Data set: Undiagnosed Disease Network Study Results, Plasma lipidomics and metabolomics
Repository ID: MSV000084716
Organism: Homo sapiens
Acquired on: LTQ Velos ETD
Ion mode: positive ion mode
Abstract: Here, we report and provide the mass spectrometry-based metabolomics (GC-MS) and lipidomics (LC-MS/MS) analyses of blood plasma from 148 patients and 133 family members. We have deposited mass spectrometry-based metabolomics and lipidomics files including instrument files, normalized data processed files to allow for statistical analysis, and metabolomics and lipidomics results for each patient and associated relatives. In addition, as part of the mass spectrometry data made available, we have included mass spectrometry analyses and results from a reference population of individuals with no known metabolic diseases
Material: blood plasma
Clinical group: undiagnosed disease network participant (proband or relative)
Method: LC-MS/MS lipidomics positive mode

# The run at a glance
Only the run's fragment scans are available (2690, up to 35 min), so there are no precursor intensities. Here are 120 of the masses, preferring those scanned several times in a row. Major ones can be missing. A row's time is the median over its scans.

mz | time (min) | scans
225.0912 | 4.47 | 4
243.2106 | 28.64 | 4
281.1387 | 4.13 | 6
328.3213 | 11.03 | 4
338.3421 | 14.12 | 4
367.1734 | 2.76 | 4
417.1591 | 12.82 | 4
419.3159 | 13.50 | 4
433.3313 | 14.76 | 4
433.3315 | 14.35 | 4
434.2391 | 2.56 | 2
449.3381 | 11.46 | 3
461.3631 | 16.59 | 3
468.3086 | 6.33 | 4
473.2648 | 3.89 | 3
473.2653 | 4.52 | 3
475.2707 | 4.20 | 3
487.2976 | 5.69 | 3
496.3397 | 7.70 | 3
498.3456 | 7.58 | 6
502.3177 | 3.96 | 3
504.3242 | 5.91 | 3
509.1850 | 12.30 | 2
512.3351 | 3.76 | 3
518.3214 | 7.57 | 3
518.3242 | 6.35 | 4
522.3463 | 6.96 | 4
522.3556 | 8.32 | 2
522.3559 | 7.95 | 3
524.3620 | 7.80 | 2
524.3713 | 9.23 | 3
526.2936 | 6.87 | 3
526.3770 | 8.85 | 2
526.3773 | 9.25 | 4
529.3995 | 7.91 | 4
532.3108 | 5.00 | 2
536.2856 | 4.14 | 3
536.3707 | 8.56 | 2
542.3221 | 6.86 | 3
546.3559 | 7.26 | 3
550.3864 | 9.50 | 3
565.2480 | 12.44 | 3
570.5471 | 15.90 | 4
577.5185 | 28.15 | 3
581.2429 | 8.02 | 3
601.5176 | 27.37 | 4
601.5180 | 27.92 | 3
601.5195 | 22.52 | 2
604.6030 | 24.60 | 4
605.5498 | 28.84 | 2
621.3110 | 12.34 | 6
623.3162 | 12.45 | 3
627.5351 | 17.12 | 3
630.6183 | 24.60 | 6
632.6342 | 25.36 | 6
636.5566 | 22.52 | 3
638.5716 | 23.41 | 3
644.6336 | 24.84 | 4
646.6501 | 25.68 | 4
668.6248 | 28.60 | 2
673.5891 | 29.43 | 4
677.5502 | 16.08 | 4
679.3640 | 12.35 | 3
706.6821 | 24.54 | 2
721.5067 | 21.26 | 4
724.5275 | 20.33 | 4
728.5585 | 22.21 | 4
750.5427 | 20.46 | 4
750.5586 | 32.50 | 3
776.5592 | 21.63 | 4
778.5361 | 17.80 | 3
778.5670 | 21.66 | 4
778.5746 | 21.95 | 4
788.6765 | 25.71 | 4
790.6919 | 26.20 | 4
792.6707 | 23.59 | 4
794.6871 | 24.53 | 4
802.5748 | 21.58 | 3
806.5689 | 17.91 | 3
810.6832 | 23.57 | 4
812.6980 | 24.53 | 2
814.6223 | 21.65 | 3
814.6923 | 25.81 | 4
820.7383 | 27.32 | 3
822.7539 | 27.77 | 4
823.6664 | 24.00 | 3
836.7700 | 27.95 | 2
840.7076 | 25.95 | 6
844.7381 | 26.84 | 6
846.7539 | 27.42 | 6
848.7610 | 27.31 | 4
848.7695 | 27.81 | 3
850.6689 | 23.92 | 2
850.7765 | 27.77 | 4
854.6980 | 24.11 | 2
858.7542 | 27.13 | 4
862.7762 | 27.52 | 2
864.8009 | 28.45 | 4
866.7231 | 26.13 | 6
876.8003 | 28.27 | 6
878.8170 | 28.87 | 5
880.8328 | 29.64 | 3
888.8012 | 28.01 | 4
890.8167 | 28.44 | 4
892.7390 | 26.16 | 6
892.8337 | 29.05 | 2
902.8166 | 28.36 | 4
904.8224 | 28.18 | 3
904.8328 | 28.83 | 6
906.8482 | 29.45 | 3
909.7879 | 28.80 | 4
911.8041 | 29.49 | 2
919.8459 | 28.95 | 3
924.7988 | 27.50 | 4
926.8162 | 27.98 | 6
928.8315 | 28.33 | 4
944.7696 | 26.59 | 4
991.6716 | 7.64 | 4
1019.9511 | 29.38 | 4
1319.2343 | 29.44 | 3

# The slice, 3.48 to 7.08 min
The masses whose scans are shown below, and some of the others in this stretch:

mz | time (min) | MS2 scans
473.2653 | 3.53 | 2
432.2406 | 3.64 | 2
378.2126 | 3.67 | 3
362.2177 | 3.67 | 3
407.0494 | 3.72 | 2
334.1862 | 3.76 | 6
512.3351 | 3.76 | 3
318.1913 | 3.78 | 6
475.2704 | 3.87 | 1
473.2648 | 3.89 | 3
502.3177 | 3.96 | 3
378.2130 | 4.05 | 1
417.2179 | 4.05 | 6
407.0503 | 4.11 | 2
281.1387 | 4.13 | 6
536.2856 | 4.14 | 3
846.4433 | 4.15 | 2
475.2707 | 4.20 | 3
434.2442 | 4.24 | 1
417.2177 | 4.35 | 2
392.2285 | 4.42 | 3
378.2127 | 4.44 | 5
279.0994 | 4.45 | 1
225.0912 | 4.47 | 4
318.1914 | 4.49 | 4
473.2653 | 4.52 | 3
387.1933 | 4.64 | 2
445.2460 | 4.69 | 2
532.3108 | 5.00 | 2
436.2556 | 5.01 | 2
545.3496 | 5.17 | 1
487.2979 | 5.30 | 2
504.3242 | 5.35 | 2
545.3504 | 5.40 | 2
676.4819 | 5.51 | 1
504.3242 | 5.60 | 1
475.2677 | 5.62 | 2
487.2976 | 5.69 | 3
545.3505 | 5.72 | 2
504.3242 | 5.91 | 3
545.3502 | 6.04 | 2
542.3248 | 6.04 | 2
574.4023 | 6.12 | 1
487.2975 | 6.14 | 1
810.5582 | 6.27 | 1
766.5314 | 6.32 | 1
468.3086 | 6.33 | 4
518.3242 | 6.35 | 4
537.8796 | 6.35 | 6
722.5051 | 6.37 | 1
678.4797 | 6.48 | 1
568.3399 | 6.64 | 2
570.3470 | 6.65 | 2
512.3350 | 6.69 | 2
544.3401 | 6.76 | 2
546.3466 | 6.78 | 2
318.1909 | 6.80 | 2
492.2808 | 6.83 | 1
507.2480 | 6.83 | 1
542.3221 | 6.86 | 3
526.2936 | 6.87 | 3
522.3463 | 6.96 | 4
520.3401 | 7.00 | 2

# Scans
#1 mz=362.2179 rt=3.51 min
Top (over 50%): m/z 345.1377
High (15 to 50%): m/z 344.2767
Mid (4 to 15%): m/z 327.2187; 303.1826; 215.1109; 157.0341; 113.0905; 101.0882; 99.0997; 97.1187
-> Ion formula probably C17H32NO7+. This scan alone may not settle the call. Some main peaks are unassigned, so the spectrum may be mixed.

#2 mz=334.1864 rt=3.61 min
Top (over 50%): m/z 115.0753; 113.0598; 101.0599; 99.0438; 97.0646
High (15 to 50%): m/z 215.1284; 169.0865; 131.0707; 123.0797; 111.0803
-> Likely formula C15H24O7 ([M+NH4]+, ion C15H28NO7+). This scan alone may not settle the call.
Peak formulas, by exact mass: 97.0646 C6H9O+; 99.0438 C5H7O2+; 101.0599 C5H9O2+; 111.0803 C7H11O+; 113.0598 C6H9O2+; 115.0753 C6H11O2+; 123.0797 C8H11O+; 131.0707 C6H11O3+; 169.0865 C9H13O3+ (C6H15NO4 lost); 215.1284 C11H19O4+ (C4H9NO3 lost)

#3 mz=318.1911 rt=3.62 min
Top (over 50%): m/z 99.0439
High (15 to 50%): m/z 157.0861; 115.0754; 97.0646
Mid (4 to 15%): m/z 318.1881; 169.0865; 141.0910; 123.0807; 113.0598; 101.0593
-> Likely formula C15H24O6 ([M+NH4]+, ion C15H28NO6+).
Peak formulas, by exact mass: 97.0646 C6H9O+; 99.0439 C5H7O2+; 101.0593 C5H9O2+; 113.0598 C6H9O2+; 115.0754 C6H11O2+; 123.0807 C8H11O+ (C7H17NO5 lost); 141.0910 C8H13O2+ (C7H15NO4 lost); 157.0861 C8H13O3+ (C7H15NO3 lost); 169.0865 C9H13O3+ (C6H15NO3 lost); 318.1881 C15H28NO6+ precursor
Candidates for C15H24O6 [M+NH4]+, with the chance of each: CC=COC1C(C2COC(C)(C)O2)OC2OC(C)(C)OC21: 0.11; not listed: 0.89

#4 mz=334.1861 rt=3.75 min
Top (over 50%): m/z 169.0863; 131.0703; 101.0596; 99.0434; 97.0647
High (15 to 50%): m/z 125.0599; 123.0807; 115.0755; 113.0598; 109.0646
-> Likely formula C15H24O7 ([M+NH4]+, ion C15H28NO7+). This scan alone may not settle the call.
Peak formulas, by exact mass: 97.0647 C6H9O+; 99.0434 C5H7O2+; 101.0596 C5H9O2+; 109.0646 C7H9O+; 113.0598 C6H9O2+; 115.0755 C6H11O2+; 123.0807 C8H11O+; 125.0599 C7H9O2+; 131.0703 C6H11O3+; 169.0863 C9H13O3+ (C6H15NO4 lost)

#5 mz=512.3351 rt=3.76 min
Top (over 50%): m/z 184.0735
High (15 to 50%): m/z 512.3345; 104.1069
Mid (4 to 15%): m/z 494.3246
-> Tentatively the lipid LPC 16:0;O (C24H50NO8P, [M+H]+).
Peak formulas, by exact mass: 104.1069 C5H14NO+; 184.0735 C5H15NO4P+; 494.3246 C24H49NO7P+ (H2O lost); 512.3345 C24H51NO8P+ precursor

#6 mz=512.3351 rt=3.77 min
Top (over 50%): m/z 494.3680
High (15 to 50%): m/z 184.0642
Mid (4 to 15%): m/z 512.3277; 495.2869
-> Ion formula C24H51NO8P+; adduct and structure open. This scan alone may not settle the call. Some main peaks are unassigned, so the spectrum may be mixed.

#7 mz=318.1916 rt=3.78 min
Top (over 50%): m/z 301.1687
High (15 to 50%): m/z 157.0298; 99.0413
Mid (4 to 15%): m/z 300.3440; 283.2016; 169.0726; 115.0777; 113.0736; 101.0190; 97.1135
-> Ion formula probably C15H28NO6+. This scan alone may not settle the call.

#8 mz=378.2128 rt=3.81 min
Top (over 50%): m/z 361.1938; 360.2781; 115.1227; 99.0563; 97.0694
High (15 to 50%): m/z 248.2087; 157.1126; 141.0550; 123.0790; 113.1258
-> By mass alone: 141.0550 C7H9O3+, 115.1227 C6H15N2+. Formula: undetermined. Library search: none.

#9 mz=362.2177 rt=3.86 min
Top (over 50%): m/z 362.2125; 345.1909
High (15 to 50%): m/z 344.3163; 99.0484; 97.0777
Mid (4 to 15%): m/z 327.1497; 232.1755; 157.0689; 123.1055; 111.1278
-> Mass differences fit NH3 to 345.1909. Formula candidates: C18H36NO2S2+, score 0.10. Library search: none.

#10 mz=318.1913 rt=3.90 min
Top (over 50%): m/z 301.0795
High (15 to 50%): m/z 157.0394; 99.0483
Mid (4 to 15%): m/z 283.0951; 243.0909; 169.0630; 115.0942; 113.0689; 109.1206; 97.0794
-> Ion formula probably C15H28NO6+. This scan alone may not settle the call. Some main peaks are unassigned, so the spectrum may be mixed.

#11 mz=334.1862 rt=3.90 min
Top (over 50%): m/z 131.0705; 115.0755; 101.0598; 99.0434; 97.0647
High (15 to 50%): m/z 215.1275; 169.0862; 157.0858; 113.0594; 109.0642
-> Likely formula C15H24O7 ([M+NH4]+, ion C15H28NO7+). This scan alone may not settle the call.
Peak formulas, by exact mass: 97.0647 C6H9O+; 99.0434 C5H7O2+; 101.0598 C5H9O2+; 109.0642 C7H9O+; 113.0594 C6H9O2+; 115.0755 C6H11O2+; 131.0705 C6H11O3+; 157.0858 C8H13O3+ (C7H15NO4 lost); 169.0862 C9H13O3+ (C6H15NO4 lost); 215.1275 C11H19O4+ (C4H9NO3 lost)

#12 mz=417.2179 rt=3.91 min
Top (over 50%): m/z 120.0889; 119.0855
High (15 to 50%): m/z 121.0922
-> By mass alone: 119.0855 C9H11+. Formula candidates: C26H29N2O3+, score 0.22. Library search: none.

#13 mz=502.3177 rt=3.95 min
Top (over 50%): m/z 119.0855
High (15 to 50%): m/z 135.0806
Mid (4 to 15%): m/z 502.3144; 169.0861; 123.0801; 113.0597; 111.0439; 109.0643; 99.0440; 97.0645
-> By mass alone: 169.0861 C9H13O3+, 135.0806 C9H11O+, 123.0801 C8H11O+, 119.0855 C9H11+, 99.0440 C5H7O2+, 97.0645 C6H9O+. Formula candidates: C29H44NO6+, score 0.27. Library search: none.

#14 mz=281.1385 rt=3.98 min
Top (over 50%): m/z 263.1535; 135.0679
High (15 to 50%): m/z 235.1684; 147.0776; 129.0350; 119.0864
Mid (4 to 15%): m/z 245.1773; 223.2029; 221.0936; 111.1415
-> Ion formula C15H21O5+; adduct and structure open. This scan alone may not settle the call. Some main peaks are unassigned, so the spectrum may be mixed.

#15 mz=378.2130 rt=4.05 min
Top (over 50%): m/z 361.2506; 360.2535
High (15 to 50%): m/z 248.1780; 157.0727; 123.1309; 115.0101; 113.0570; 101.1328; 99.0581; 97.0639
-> Ion formula probably C17H32NO8+. This scan alone may not settle the call. Some main peaks are unassigned, so the spectrum may be mixed.

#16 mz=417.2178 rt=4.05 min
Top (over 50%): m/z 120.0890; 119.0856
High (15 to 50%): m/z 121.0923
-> By mass alone: 119.0856 C9H11+. Formula candidates: C26H29N2O3+, score 0.30. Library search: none.

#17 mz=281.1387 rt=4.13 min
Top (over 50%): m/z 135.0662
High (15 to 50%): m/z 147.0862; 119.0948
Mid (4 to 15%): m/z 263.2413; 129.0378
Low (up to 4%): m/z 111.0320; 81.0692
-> Ion formula C15H21O5+; adduct and structure open. This scan alone may not settle the call.
Peak formulas, by exact mass: 135.0662 C5H11O4+ (C10H10O lost)

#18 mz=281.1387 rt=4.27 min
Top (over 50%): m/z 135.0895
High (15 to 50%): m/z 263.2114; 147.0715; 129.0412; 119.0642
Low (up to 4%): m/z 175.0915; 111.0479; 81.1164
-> Ion formula C15H21O5+; adduct and structure open. This scan alone may not settle the call. Some main peaks are unassigned, so the spectrum may be mixed.

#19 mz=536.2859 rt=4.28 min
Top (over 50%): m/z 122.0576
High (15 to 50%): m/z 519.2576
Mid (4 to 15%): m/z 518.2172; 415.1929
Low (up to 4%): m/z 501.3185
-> Formula candidates: C28H42NO9+, score 0.72. Top candidate: [M+NH4]+ of C28H38O9. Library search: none.

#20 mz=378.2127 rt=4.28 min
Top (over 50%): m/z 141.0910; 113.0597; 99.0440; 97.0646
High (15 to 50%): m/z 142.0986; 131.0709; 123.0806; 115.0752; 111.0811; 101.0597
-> Ion formula probably C17H32NO8+. This scan alone may not settle the call.
Peak formulas, by exact mass: 97.0646 C6H9O+; 99.0440 C5H7O2+; 101.0597 C5H9O2+; 111.0811 C7H11O+; 113.0597 C6H9O2+; 115.0752 C6H11O2+; 123.0806 C8H11O+; 131.0709 C6H11O3+; 141.0910 C8H13O2+

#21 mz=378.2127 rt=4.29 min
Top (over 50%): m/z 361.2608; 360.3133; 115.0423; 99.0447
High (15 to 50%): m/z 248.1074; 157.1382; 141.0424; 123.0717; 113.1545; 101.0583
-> Ion formula probably C17H32NO8+. This scan alone may not settle the call.

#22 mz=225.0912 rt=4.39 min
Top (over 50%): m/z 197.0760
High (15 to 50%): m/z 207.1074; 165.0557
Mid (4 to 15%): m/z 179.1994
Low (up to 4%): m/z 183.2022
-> Ion formula C15H13O2+; adduct and structure open. This scan alone may not settle the call. Some main peaks are unassigned, so the spectrum may be mixed.

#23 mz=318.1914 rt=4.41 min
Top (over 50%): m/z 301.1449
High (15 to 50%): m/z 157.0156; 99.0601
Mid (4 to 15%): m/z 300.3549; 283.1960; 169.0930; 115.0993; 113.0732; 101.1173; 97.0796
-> Ion formula C15H28NO6+; adduct and structure open. This scan alone may not settle the call. Some main peaks are unassigned, so the spectrum may be mixed.

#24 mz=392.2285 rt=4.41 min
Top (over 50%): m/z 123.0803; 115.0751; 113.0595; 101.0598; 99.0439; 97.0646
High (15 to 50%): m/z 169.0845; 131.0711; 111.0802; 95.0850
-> Ion formula probably C18H34NO8+.
Peak formulas, by exact mass: 95.0850 C7H11+; 97.0646 C6H9O+; 99.0439 C5H7O2+; 101.0598 C5H9O2+; 111.0802 C7H11O+; 113.0595 C6H9O2+; 115.0751 C6H11O2+; 123.0803 C8H11O+; 131.0711 C6H11O3+

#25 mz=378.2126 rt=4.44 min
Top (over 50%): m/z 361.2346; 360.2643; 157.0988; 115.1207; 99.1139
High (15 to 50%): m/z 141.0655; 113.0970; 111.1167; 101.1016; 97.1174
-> By mass alone: 141.0655 C6H9N2O2+, 111.1167 C8H15+. Formula: undetermined. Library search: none.

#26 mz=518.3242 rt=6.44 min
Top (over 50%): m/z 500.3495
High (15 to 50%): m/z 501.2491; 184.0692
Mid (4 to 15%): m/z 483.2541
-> Ion formula C26H49NO7P+; adduct and structure open. This scan alone may not settle the call. Some main peaks are unassigned, so the spectrum may be mixed.

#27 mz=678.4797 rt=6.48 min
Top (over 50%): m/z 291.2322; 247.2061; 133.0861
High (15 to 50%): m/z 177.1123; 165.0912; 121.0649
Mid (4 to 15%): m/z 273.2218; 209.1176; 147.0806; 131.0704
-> [M+NH4]+ of C35H64O11; a weak lead is CCCCCCCCCc1ccc(OCCOCCOCCOCCOCCOCCOCCOCCOCCOCCO)cc1 or something close to it. Likely class: Phenol ethers.
Peak formulas, by exact mass: 121.0649 C8H9O+; 131.0704 C6H11O3+; 133.0861 C6H13O3+; 147.0806 C10H11O+; 165.0912 C10H13O2+; 177.1123 C8H17O4+; 209.1176 C12H17O3+; 247.2061 C17H27O+; 273.2218 C19H29O+; 291.2322 C19H31O2+
Candidates for C35H64O11 [M+NH4]+, with the chance of each: CCCCCCCCCc1ccc(OCCOCCOCCOCCOCCOCCOCCOCCOCCOCCO)cc1: 0.34; CC(C)CC(C)CC(C)c1ccc(OCCOCCOCCOCCOCCOCCOCCOCCOCCOCCO)cc1: 0.06; CCC(C)CCC(CC)c1ccc(OCCOCCOCCOCCOCCOCCOCCOCCOCCOCCO)cc1: 0.06; CCCCCCC(C)(C)c1ccc(OCCOCCOCCOCCOCCOCCOCCOCCOCCOCCO)cc1: 0.04; CC(C)CCCCCCc1ccc(OCCOCCOCCOCCOCCOCCOCCOCCOCCOCCO)cc1: 0.03; not listed: 0.47

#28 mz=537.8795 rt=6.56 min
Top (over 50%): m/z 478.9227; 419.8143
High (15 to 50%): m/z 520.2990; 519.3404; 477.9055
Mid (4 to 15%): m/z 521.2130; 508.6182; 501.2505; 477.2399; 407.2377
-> Reads as inorganic or metal-containing ion. This scan alone may not settle the call.

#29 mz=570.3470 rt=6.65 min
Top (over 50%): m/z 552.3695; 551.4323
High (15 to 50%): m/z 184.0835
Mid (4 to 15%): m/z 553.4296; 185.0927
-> Ion formula probably C30H51NO7P+. What was isolated is the M+2 isotope of that ion.

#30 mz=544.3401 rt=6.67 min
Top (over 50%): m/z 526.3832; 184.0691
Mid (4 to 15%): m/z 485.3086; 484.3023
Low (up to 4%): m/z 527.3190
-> Ion formula probably C28H51NO7P+. This scan alone may not settle the call. Some main peaks are unassigned, so the spectrum may be mixed.

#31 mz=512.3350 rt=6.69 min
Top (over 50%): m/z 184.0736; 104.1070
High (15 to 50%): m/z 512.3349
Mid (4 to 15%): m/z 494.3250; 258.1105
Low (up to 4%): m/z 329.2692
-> Tentatively the lipid LPC 16:0;O (C24H50NO8P, [M+H]+).
Peak formulas, by exact mass: 104.1070 C5H14NO+; 184.0736 C5H15NO4P+; 258.1105 C8H21NO6P+; 494.3250 C24H49NO7P+ (H2O lost); 512.3349 C24H51NO8P+ precursor

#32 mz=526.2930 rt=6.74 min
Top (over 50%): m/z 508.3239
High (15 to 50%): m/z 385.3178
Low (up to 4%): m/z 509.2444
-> Ion formula probably C30H36N7O2+. This scan alone may not settle the call. Some main peaks are unassigned, so the spectrum may be mixed.

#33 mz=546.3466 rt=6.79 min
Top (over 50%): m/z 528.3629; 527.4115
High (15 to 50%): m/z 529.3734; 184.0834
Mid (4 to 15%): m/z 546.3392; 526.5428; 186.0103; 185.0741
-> Ion formula probably C28H51NO7P+. What was isolated is the M+2 isotope of that ion.

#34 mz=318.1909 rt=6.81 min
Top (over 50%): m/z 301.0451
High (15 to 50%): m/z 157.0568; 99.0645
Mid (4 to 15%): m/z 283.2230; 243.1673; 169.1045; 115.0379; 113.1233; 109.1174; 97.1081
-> Ion formula C15H28NO6+; adduct and structure open. This scan alone may not settle the call.

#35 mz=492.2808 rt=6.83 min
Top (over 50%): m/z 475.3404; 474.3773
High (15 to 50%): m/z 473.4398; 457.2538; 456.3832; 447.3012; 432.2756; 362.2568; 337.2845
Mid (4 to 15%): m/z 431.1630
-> Ion formula C23H42NO10+; adduct and structure open. This scan alone may not settle the call.

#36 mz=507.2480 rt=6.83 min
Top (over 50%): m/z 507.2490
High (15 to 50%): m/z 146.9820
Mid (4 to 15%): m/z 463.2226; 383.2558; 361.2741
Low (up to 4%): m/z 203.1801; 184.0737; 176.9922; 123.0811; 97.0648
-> Ion formula probably C25H41NaO7P+.
Peak formulas, by exact mass: 146.9820 C2H5NaO4P+; 176.9922 C3H7NaO5P+; 361.2741 C23H37O3+ (C2H4NaO4P lost); 383.2558 C23H36NaO3+ (C2H5O4P lost); 463.2226 C23H37NaO6P+ (C2H4O lost); 507.2490 C25H41NaO7P+ precursor
Candidates for C25H41O7P [M+Na]+, with the chance of each: CCCCCC=CCC=CCC=CCC=CCCCC(=O)OCC(O)COP1(=O)OCCO1 (in silico): 0.07; CCCCCC=CCC=CCC=CCC=CCCCC(=O)OC(CO)COP1(=O)OCCO1 (in silico): 0.03; not listed: 0.90

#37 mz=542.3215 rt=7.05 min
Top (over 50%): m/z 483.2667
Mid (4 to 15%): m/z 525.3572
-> Ion formula C26H50NNaO7P+; adduct and structure open. This scan alone may not settle the call. Some main peaks are unassigned, so the spectrum may be mixed.

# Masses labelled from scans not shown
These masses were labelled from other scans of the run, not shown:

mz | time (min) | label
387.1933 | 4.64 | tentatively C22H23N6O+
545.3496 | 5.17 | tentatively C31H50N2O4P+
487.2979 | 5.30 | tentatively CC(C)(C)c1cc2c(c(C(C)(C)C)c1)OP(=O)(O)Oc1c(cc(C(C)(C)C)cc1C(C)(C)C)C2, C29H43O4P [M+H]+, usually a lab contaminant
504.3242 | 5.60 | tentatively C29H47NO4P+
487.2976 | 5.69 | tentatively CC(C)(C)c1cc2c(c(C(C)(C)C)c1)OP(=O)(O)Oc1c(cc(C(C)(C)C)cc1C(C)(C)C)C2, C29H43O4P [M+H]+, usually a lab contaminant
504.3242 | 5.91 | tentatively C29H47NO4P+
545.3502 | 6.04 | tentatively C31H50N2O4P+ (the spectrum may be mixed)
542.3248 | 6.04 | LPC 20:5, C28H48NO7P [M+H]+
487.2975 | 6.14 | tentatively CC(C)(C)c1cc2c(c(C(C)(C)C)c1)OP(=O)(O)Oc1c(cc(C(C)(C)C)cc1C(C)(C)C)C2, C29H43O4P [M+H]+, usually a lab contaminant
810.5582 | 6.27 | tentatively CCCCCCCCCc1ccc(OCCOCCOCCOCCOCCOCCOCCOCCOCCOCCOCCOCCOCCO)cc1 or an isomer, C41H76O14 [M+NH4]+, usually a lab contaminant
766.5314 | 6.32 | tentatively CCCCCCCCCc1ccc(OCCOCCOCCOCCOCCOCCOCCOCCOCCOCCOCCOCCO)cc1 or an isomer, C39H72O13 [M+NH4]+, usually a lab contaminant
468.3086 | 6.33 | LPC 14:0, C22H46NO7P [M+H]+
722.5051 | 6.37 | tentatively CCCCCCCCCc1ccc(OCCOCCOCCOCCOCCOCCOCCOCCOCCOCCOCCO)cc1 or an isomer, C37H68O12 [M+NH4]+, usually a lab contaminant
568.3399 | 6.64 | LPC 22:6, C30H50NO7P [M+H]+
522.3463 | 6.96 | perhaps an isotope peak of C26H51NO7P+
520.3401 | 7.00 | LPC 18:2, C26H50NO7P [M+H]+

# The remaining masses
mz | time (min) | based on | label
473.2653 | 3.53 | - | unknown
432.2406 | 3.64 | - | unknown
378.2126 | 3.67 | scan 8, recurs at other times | unknown (perhaps background, or a peak's tail)
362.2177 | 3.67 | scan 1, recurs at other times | tentatively C17H32NO7+ (the spectrum may be mixed) (perhaps background, or a peak's tail)
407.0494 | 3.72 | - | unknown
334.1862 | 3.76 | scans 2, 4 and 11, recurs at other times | probably C15H24O7 [M+NH4]+ (perhaps background, or a peak's tail)
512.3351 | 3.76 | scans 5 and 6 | tentatively LPC 16:0;O, C24H50NO8P [M+H]+
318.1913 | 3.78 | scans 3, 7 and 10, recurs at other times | probably C15H24O6 [M+NH4]+ (perhaps background, or a peak's tail)
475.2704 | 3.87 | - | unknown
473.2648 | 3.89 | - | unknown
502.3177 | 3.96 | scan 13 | unknown
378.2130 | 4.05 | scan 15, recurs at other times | tentatively C17H32NO8+ (the spectrum may be mixed) (perhaps background, or a peak's tail)
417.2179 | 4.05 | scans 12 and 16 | unknown
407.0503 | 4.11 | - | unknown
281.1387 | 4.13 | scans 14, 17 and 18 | probably C15H21O5+ (the spectrum may be mixed)
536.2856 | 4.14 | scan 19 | unknown
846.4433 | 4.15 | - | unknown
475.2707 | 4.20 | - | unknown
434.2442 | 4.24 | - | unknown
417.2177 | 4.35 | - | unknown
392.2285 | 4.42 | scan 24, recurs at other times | tentatively C18H34NO8+ (perhaps background, or a peak's tail)
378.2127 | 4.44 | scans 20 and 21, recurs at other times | tentatively C17H32NO8+ (perhaps background, or a peak's tail)
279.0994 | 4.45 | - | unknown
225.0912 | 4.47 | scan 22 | probably C15H13O2+ (the spectrum may be mixed)
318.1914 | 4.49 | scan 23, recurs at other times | probably C15H28NO6+ (the spectrum may be mixed) (perhaps background, or a peak's tail)
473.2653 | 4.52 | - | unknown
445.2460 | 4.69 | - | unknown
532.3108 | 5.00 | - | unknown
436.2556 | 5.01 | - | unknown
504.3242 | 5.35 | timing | probably [M+NH4]+ of the molecule that gives 487.2979 (C29H43O4P), usually a lab contaminant
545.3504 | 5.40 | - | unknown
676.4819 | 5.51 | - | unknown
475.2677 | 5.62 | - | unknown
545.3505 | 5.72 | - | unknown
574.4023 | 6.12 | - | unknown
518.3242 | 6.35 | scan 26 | probably C26H49NO7P+ (the spectrum may be mixed)
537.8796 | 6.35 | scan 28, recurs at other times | probably an inorganic or metal-containing ion (perhaps background, or a peak's tail)
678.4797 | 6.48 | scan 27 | tentatively CCCCCCCCCc1ccc(OCCOCCOCCOCCOCCOCCOCCOCCOCCOCCO)cc1 or an isomer, C35H64O11 [M+NH4]+, usually a lab contaminant
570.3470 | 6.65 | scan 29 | perhaps an isotope peak of C30H51NO7P+
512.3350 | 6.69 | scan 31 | tentatively LPC 16:0;O, C24H50NO8P [M+H]+
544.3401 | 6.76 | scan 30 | tentatively C28H51NO7P+ (the spectrum may be mixed)
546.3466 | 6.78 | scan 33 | perhaps an isotope peak of C28H51NO7P+
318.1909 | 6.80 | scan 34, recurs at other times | probably C15H28NO6+ (perhaps background, or a peak's tail)
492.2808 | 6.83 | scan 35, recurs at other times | probably C23H42NO10+ (perhaps background, or a peak's tail)
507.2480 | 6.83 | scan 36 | tentatively C25H41NaO7P+
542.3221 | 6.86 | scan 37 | probably C26H50NNaO7P+ (the spectrum may be mixed)
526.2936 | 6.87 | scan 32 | tentatively C30H36N7O2+ (the spectrum may be mixed)

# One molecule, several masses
- At 5.30 min, 2 masses probably come from one molecule, tentatively CC(C)(C)c1cc2c(c(C(C)(C)C)c1)OP(=O)(O)Oc1c(cc(C(C)(C)C)cc1C(C)(C)C)C2 (C29H43O4P), usually a lab contaminant: 487.2979 [M+H]+ and 504.3242 [M+NH4]+.